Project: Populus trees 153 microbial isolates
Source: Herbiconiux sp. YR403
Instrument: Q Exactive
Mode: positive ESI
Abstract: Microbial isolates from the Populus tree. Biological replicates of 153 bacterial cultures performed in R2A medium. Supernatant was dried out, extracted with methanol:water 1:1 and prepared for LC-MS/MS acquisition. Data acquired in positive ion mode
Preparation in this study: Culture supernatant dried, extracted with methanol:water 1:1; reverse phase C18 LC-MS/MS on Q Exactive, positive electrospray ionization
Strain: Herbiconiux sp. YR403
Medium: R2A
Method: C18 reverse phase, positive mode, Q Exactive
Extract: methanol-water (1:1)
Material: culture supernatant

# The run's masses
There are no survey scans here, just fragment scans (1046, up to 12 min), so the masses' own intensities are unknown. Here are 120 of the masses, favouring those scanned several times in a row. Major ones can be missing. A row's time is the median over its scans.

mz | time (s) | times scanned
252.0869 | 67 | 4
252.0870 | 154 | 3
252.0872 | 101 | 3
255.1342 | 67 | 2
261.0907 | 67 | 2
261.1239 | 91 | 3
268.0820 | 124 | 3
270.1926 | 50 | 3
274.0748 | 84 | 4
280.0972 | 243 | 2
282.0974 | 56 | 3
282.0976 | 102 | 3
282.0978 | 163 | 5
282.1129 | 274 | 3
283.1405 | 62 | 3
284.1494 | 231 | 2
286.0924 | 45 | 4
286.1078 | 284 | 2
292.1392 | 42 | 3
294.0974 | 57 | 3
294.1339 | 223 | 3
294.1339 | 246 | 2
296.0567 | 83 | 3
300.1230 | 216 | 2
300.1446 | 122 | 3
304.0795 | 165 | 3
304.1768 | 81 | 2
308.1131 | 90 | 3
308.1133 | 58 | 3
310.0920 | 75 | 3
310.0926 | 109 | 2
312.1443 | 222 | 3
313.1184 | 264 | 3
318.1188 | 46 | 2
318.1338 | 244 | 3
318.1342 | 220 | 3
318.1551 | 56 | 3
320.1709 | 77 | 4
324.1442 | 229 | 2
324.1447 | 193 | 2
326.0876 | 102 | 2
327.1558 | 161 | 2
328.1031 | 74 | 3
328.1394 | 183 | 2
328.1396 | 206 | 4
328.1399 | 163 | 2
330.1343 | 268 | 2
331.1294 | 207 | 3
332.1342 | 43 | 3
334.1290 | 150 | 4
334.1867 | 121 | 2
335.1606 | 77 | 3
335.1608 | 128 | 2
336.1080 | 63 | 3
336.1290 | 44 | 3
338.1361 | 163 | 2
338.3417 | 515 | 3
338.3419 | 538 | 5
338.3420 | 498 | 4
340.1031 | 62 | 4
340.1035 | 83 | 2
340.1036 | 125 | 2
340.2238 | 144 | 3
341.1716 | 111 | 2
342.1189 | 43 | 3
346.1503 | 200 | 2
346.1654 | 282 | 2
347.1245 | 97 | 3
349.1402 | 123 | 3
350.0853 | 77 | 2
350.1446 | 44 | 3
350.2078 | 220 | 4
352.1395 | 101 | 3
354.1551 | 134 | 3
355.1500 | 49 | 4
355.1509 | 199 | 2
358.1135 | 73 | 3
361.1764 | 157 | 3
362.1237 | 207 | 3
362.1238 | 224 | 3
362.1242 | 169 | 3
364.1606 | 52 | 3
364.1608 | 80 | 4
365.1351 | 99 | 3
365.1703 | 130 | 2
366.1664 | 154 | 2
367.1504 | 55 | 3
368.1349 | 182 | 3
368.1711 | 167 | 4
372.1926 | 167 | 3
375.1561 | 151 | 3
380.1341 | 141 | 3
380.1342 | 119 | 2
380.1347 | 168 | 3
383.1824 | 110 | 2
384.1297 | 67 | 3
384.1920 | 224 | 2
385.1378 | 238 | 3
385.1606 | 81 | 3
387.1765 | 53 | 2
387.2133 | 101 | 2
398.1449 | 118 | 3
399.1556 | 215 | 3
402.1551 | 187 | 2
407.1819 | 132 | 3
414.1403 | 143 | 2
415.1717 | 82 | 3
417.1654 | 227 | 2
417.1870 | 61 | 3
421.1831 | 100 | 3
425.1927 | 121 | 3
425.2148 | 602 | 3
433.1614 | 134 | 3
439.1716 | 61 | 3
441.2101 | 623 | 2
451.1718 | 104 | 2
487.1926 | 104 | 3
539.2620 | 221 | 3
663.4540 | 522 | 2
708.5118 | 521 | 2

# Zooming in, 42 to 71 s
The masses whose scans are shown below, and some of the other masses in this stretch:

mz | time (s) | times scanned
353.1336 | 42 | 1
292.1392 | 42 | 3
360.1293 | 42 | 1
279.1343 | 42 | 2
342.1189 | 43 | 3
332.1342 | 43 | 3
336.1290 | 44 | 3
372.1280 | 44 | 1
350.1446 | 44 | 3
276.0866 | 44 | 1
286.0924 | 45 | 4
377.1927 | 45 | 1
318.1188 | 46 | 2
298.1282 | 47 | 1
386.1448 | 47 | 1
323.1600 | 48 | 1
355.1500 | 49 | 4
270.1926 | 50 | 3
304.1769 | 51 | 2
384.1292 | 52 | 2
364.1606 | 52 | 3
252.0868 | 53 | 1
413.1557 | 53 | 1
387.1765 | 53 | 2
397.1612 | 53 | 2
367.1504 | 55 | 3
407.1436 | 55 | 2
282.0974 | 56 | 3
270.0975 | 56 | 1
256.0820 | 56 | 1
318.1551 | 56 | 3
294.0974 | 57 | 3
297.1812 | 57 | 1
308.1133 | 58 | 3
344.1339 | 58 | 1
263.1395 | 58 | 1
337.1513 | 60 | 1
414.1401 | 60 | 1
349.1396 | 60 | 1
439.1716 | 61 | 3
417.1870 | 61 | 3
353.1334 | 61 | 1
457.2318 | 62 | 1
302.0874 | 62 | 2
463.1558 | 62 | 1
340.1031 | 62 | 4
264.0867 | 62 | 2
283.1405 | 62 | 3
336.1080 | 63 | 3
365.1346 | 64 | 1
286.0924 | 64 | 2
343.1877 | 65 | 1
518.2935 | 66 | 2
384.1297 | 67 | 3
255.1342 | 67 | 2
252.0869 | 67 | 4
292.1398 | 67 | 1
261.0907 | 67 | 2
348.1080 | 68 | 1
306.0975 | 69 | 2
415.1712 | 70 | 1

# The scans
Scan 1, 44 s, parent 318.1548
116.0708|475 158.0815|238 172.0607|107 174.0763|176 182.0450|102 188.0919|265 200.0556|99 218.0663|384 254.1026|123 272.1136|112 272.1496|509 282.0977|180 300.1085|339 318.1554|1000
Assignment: Likely formula C14H23NO7 ([M+H]+, ion C14H24NO7+). Likely class: Carboxylic acids and derivatives.
Peaks:
  318.1554: C14H24NO7+ precursor
  272.1496: C13H22NO5+
  272.1136: C12H18NO6+
  254.1026: C12H16NO5+
  218.0663: C8H12NO6+
  200.0556: C8H10NO5+
  188.0919: C8H14NO4+
  174.0763: C7H12NO4+
  172.0607: C7H10NO4+
  158.0815: C7H12NO3+
  116.0708: C5H10NO2+

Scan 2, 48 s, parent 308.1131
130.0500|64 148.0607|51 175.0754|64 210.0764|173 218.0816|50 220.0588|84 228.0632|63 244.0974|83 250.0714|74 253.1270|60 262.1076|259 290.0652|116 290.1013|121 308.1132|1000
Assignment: Composition C15H18NO6+; not identified further.
Peaks:
  308.1132: C15H18NO6+ precursor
  262.1076: C14H16NO4+
  250.0714: C12H12NO5+
  244.0974: C14H14NO3+
  228.0632: C10H12O6+•
  218.0816: C12H12NO3+
  210.0764: C10H12NO4+
  175.0754: C11H11O2+
  148.0607: C5H10NO4+
  130.0500: C5H8NO3+

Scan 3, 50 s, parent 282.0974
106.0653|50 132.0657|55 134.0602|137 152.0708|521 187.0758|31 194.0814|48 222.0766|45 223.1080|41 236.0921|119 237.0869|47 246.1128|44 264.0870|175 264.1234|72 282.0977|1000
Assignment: Composition C13H16NO6+; not identified further.
Peaks:
  282.0977: C13H16NO6+ precursor
  264.0870: C13H14NO5+
  236.0921: C12H14NO4+
  222.0766: C11H12NO4+
  194.0814: C10H12NO3+
  187.0758: C12H11O2+
  152.0708: C8H10NO2+
  134.0602: C8H8NO+
  132.0657: C5H10NO3+
  106.0653: C7H8N+

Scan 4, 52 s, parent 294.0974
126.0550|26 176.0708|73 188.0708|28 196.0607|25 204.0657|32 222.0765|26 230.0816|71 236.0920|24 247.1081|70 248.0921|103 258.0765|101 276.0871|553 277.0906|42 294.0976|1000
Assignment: Composition C14H16NO6+; not identified further.
Peaks:
  294.0976: C14H16NO6+ precursor
  276.0871: C14H14NO5+
  258.0765: C14H12NO4+
  248.0921: C13H14NO4+
  236.0920: C12H14NO4+
  230.0816: C13H12NO3+
  222.0765: C11H12NO4+
  204.0657: C11H10NO3+
  196.0607: C9H10NO4+
  188.0708: C11H10NO2+
  176.0708: C10H10NO2+

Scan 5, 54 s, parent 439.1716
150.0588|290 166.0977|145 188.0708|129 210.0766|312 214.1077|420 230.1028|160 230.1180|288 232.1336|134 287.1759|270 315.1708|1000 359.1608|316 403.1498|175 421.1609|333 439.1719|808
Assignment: Tentative composition C20H27N2O9+.
Peaks:
  439.1719: C20H27N2O9+ precursor
  421.1609: C20H25N2O8+
  403.1498: C20H23N2O7+
  359.1608: C19H23N2O5+
  315.1708: C18H23N2O3+
  287.1759: C17H23N2O2+
  232.1336: C14H18NO2+
  230.1180: C14H16NO2+
  230.1028: C10H16NO5+
  214.1077: C10H16NO4+
  210.0766: C10H12NO4+
  188.0708: C11H10NO2+

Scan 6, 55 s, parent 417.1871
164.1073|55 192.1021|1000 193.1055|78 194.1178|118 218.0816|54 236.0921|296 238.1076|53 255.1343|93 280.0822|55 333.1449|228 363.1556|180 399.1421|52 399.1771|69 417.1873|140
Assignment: Likely formula C18H28N2O9 ([M+H]+, ion C18H29N2O9+).
Peaks:
  417.1873: C18H29N2O9+ precursor
  399.1771: C18H27N2O8+
  363.1556: C18H23N2O6+
  333.1449: C17H21N2O5+
  255.1343: C12H19N2O4+
  238.1076: C12H16NO4+
  236.0921: C12H14NO4+
  218.0816: C12H12NO3+
  194.1178: C11H16NO2+
  192.1021: C11H14NO2+
  164.1073: C10H14NO+

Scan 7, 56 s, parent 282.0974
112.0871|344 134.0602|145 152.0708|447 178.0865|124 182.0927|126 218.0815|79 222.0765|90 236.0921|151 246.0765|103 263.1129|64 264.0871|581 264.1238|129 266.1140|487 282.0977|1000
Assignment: Composition C13H16NO6+; not identified further.
Peaks:
  282.0977: C13H16NO6+ precursor
  264.0871: C13H14NO5+
  246.0765: C13H12NO4+
  236.0921: C12H14NO4+
  222.0765: C11H12NO4+
  218.0815: C12H12NO3+
  178.0865: C10H12NO2+
  152.0708: C8H10NO2+
  134.0602: C8H8NO+

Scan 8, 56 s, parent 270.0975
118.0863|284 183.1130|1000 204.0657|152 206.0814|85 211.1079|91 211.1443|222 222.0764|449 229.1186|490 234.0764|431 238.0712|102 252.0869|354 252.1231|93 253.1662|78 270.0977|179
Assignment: Likely formula C12H15NO6 ([M+H]+, ion C12H16NO6+).
Peaks:
  270.0977: C12H16NO6+ precursor
  252.0869: C12H14NO5+
  238.0712: C11H12NO5+
  234.0764: C12H12NO4+
  222.0764: C11H12NO4+
  206.0814: C11H12NO3+
  204.0657: C11H10NO3+
  118.0863: C5H12NO2+

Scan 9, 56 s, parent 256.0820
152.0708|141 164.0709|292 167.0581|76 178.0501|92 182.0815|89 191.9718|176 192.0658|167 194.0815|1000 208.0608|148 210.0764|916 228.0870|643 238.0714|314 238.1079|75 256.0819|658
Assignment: Composition C11H14NO6+; not identified further.
Peaks:
  256.0819: C11H14NO6+ precursor
  238.0714: C11H12NO5+
  228.0870: C10H14NO5+
  210.0764: C10H12NO4+
  208.0608: C10H10NO4+
  194.0815: C10H12NO3+
  192.0658: C10H10NO3+
  182.0815: C9H12NO3+
  178.0501: C9H8NO3+
  164.0709: C9H10NO2+
  152.0708: C8H10NO2+

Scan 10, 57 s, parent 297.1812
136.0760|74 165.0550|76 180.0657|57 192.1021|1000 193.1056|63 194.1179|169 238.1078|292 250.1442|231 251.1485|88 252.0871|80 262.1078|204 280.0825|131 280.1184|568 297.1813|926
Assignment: Tentative composition C15H25N2O4+. Another ion of the same compound would help confirm this.
Peaks:
  297.1813: C15H25N2O4+ precursor
  250.1442: C14H20NO3+
  238.1078: C12H16NO4+
  194.1179: C11H16NO2+
  192.1021: C11H14NO2+
  180.0657: C9H10NO3+
  165.0550: C9H9O3+
  136.0760: C8H10NO+

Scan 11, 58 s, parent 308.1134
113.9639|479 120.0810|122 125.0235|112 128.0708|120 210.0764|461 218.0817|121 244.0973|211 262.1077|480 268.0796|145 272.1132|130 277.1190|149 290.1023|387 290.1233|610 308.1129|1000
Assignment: Composition C15H18NO6+; not identified further.
Peaks:
  308.1129: C15H18NO6+ precursor
  290.1023: C15H16NO5+
  262.1077: C14H16NO4+
  244.0973: C14H14NO3+
  218.0817: C12H12NO3+
  210.0764: C10H12NO4+
  128.0708: C6H10NO2+
  125.0235: C6H5O3+
  120.0810: C8H10N+

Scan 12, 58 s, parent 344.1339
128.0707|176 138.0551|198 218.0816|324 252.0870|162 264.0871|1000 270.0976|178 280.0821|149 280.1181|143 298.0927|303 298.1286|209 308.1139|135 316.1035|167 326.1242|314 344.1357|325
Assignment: Composition C15H22NO8+; not identified further.
Peaks:
  344.1357: C15H22NO8+ precursor
  326.1242: C15H20NO7+
  316.1035: C13H18NO8+
  308.1139: C15H18NO6+
  298.1286: C14H20NO6+
  298.0927: C13H16NO7+
  280.1181: C14H18NO5+
  280.0821: C13H14NO6+
  270.0976: C12H16NO6+
  264.0871: C13H14NO5+
  252.0870: C12H14NO5+
  218.0816: C12H12NO3+
  138.0551: C7H8NO2+
  128.0707: C6H10NO2+

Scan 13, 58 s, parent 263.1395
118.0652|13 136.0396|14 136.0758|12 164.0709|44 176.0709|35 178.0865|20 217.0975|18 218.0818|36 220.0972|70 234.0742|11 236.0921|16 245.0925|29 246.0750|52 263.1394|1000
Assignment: Likely formula C14H18N2O3 ([M+H]+, ion C14H19N2O3+).
Peaks:
  263.1394: C14H19N2O3+ precursor
  220.0972: C12H14NO3+
  218.0818: C12H12NO3+
  217.0975: C12H13N2O2+
  178.0865: C10H12NO2+
  176.0709: C10H10NO2+
  164.0709: C9H10NO2+
  136.0758: C8H10NO+
  136.0396: C7H6NO2+
  118.0652: C8H8N+

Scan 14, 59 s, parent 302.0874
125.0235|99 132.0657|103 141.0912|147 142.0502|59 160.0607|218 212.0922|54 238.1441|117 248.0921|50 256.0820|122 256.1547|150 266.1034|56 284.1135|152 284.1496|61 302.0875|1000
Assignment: Tentative composition C12H16NO8+.
Peaks:
  302.0875: C12H16NO8+ precursor
  256.0820: C11H14NO6+
  212.0922: C10H14NO4+
  160.0607: C6H10NO4+
  142.0502: C6H8NO3+
  141.0912: C8H13O2+
  132.0657: C5H10NO3+
  125.0235: C6H5O3+

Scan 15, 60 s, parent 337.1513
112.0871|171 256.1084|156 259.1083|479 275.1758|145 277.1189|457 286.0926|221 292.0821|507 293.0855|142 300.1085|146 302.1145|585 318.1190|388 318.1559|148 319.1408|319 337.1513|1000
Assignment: Tentative composition C15H21N4O5+.
Peaks:
  337.1513: C15H21N4O5+ precursor
  319.1408: C15H19N4O4+
  302.1145: C15H16N3O4+
  277.1189: C14H17N2O4+
  259.1083: C14H15N2O3+
  256.1084: C14H14N3O2+
  112.0871: C5H10N3+

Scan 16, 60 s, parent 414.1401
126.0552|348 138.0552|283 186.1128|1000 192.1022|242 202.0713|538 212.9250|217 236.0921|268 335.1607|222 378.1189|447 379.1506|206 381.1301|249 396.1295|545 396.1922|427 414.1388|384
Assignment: Tentative composition C18H24NO10+.
Peaks:
  414.1388: C18H24NO10+ precursor
  396.1295: C18H22NO9+
  378.1189: C18H20NO8+
  236.0921: C12H14NO4+
  202.0713: C8H12NO5+
  192.1022: C11H14NO2+
  186.1128: C9H16NO3+
  138.0552: C7H8NO2+

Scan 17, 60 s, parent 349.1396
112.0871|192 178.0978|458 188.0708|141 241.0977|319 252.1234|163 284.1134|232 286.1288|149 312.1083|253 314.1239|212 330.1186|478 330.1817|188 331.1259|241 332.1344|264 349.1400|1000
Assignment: Composition C17H21N2O6+; not identified further. This scan alone may not settle the call.

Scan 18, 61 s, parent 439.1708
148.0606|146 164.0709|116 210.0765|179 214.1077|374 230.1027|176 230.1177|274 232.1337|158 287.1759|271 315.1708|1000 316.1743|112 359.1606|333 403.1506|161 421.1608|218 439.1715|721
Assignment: Tentative composition C18H28N2NaO9+. Another ion of the same compound would help confirm this.

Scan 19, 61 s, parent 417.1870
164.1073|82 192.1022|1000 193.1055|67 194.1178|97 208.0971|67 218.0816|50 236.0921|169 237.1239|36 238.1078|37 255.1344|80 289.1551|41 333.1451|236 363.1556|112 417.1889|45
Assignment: Likely formula C18H28N2O9 ([M+H]+, ion C18H29N2O9+).
Peaks:
  417.1889: C18H29N2O9+ precursor
  363.1556: C18H23N2O6+
  333.1451: C17H21N2O5+
  289.1551: C16H21N2O3+
  255.1344: C12H19N2O4+
  236.0921: C12H14NO4+
  218.0816: C12H12NO3+
  208.0971: C11H14NO3+
  194.1178: C11H16NO2+
  192.1022: C11H14NO2+
  164.1073: C10H14NO+

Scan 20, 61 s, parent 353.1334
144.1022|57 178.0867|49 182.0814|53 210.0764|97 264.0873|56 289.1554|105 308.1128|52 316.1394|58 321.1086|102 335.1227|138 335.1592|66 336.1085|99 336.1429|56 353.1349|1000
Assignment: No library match. Candidate ion formulas, none certain: C16H21N2O7+ 0.60. Top candidate: [M+H]+ of C16H20N2O7. If C16H21N2O7+: fragments: 336.1085 C16H18NO7+, 335.1227 C16H19N2O6+, 321.1086 C15H17N2O6+, 308.1128 C15H18NO6+, 264.0873 C13H14NO5+, 210.0764 C10H12NO4+, 182.0814 C9H12NO3+, 178.0867 C10H12NO2+, 144.1022 C7H14NO2+. Losses from the precursor: H2O to 335.1227, CH3NO to 308.1128.

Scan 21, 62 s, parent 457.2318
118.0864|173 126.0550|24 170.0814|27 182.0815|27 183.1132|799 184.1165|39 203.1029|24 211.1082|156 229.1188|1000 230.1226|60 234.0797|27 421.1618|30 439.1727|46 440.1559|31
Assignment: Tentative composition C20H33N4O8+. Likely class: Carboxylic acids and derivatives.
Peaks:
  229.1188: C10H17N2O4+
  211.1082: C10H15N2O3+
  183.1132: C9H15N2O2+
  118.0864: C5H12NO2+

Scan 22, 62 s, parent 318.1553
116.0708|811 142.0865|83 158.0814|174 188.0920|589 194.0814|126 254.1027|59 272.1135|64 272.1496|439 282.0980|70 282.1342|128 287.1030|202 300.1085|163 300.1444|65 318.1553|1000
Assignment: Composition C14H24NO7+; not identified further. Likely class: Carboxylic acids and derivatives.
Peaks:
  318.1553: C14H24NO7+ precursor
  300.1444: C14H22NO6+
  282.1342: C14H20NO5+
  272.1496: C13H22NO5+
  272.1135: C12H18NO6+
  254.1027: C12H16NO5+
  188.0920: C8H14NO4+
  158.0814: C7H12NO3+
  142.0865: C7H12NO2+
  116.0708: C5H10NO2+

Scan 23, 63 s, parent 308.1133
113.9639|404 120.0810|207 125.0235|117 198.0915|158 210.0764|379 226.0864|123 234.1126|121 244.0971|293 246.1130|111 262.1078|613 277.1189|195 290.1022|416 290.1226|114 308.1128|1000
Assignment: Composition C15H18NO6+; not identified further.
Peaks:
  308.1128: C15H18NO6+ precursor
  290.1022: C15H16NO5+
  262.1078: C14H16NO4+
  246.1130: C14H16NO3+
  244.0971: C14H14NO3+
  234.1126: C13H16NO3+
  226.0864: C14H12NO2+
  210.0764: C10H12NO4+
  198.0915: C13H12NO+
  125.0235: C6H5O3+
  120.0810: C8H10N+

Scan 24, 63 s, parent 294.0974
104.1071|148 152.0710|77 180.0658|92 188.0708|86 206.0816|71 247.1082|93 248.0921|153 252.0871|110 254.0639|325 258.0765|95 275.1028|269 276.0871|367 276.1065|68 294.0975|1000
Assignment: Likely formula C14H15NO6 ([M+H]+, ion C14H16NO6+).
Peaks:
  294.0975: C14H16NO6+ precursor
  276.0871: C14H14NO5+
  258.0765: C14H12NO4+
  252.0871: C12H14NO5+
  248.0921: C13H14NO4+
  206.0816: C11H12NO3+
  188.0708: C11H10NO2+
  180.0658: C9H10NO3+
  152.0710: C8H10NO2+

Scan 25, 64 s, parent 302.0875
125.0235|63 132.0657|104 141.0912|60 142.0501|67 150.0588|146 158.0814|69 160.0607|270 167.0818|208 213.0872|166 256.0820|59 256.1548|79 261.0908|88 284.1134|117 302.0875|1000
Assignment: Tentative composition C12H16NO8+.

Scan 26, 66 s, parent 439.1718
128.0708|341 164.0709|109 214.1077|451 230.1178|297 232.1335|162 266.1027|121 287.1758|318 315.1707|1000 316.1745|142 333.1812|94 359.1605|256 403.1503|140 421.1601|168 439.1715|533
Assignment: Tentative composition C20H27N2O9+.
Peaks:
  439.1715: C20H27N2O9+ precursor
  421.1601: C20H25N2O8+
  403.1503: C20H23N2O7+
  359.1605: C19H23N2O5+
  333.1812: C18H25N2O4+
  315.1707: C18H23N2O3+
  287.1758: C17H23N2O2+
  266.1027: C13H16NO5+
  232.1335: C14H18NO2+
  230.1178: C14H16NO2+
  214.1077: C10H16NO4+
  164.0709: C9H10NO2+
  128.0708: C6H10NO2+

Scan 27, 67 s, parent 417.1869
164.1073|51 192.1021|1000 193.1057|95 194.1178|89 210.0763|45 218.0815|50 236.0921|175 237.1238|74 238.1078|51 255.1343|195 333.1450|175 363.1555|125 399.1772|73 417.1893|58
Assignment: Likely formula C18H28N2O9 ([M+H]+, ion C18H29N2O9+).
Peaks:
  417.1893: C18H29N2O9+ precursor
  399.1772: C18H27N2O8+
  363.1555: C18H23N2O6+
  333.1450: C17H21N2O5+
  255.1343: C12H19N2O4+
  238.1078: C12H16NO4+
  237.1238: C12H17N2O3+
  236.0921: C12H14NO4+
  218.0815: C12H12NO3+
  210.0763: C10H12NO4+
  194.1178: C11H16NO2+
  192.1021: C11H14NO2+
  164.1073: C10H14NO+

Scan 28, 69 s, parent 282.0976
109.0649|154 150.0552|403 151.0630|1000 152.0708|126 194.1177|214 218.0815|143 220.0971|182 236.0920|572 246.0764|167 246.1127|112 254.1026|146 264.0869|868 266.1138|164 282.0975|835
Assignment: Composition C13H16NO6+; not identified further.
Peaks:
  282.0975: C13H16NO6+ precursor
  264.0869: C13H14NO5+
  254.1026: C12H16NO5+
  246.0764: C13H12NO4+
  236.0920: C12H14NO4+
  220.0971: C12H14NO3+
  218.0815: C12H12NO3+
  194.1177: C11H16NO2+
  152.0708: C8H10NO2+
  151.0630: C8H9NO2+•
  150.0552: C8H8NO2+
  109.0649: C7H9O+

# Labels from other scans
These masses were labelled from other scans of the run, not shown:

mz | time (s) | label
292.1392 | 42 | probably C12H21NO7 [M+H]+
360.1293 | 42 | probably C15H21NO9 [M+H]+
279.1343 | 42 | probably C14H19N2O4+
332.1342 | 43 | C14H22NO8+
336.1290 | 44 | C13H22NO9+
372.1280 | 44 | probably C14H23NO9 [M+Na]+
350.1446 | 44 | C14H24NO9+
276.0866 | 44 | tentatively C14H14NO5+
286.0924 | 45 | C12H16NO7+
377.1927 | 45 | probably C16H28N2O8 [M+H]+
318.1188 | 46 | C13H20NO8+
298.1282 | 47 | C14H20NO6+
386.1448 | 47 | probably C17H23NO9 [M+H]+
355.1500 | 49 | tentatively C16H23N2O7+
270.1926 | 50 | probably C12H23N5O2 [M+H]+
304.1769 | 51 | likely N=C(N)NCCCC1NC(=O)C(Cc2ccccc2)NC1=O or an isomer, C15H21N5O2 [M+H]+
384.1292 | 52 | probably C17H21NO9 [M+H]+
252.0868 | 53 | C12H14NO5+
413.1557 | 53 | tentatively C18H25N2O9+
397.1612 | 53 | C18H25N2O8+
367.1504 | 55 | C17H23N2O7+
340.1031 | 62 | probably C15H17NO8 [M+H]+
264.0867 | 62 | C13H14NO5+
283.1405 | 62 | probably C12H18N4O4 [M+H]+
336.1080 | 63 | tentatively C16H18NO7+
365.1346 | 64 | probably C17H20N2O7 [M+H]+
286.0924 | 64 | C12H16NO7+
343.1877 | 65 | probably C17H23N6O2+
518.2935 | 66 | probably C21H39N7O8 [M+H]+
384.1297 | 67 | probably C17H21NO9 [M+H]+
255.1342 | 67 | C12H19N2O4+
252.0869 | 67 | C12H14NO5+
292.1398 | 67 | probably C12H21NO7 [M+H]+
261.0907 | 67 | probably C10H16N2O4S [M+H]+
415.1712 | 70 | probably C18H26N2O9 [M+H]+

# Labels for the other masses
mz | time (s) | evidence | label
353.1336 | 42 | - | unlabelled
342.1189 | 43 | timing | probably [M+H-H2O]+ of the molecule that gives 360.1293 (C15H21NO9)
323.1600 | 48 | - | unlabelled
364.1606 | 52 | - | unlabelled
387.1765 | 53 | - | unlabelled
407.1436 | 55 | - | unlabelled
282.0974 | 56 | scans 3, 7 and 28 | C13H16NO6+
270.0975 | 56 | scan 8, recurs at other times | probably C12H15NO6 [M+H]+ (perhaps background, or a peak's tail)
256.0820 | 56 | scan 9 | C11H14NO6+
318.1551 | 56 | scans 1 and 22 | probably C14H23NO7 [M+H]+
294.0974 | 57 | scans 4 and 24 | probably C14H15NO6 [M+H]+
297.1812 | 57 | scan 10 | tentatively C15H25N2O4+
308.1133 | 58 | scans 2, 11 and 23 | C15H18NO6+
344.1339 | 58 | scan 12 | C15H22NO8+
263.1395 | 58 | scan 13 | probably C14H18N2O3 [M+H]+
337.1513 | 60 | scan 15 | tentatively C15H21N4O5+
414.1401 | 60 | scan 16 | tentatively C18H24NO10+
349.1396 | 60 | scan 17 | probably C17H21N2O6+
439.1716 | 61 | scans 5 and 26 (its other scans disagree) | tentatively C20H27N2O9+
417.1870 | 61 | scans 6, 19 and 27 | probably C18H28N2O9 [M+H]+
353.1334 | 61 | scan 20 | unlabelled
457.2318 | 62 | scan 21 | tentatively C20H33N4O8+
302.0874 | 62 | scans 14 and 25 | tentatively C12H16NO8+
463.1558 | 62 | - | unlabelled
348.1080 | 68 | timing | probably [M+H-NH3]+ of the molecule that gives 365.1346 (C17H20N2O7)
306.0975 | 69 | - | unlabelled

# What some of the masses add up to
- At 42 s, 2 masses probably come from one molecule, C15H21NO9: 360.1293 [M+H]+ and 342.1189 [M+H-H2O]+.
- At 64 s, 2 masses probably come from one molecule, C17H20N2O7: 365.1346 [M+H]+ and 348.1080 [M+H-NH3]+.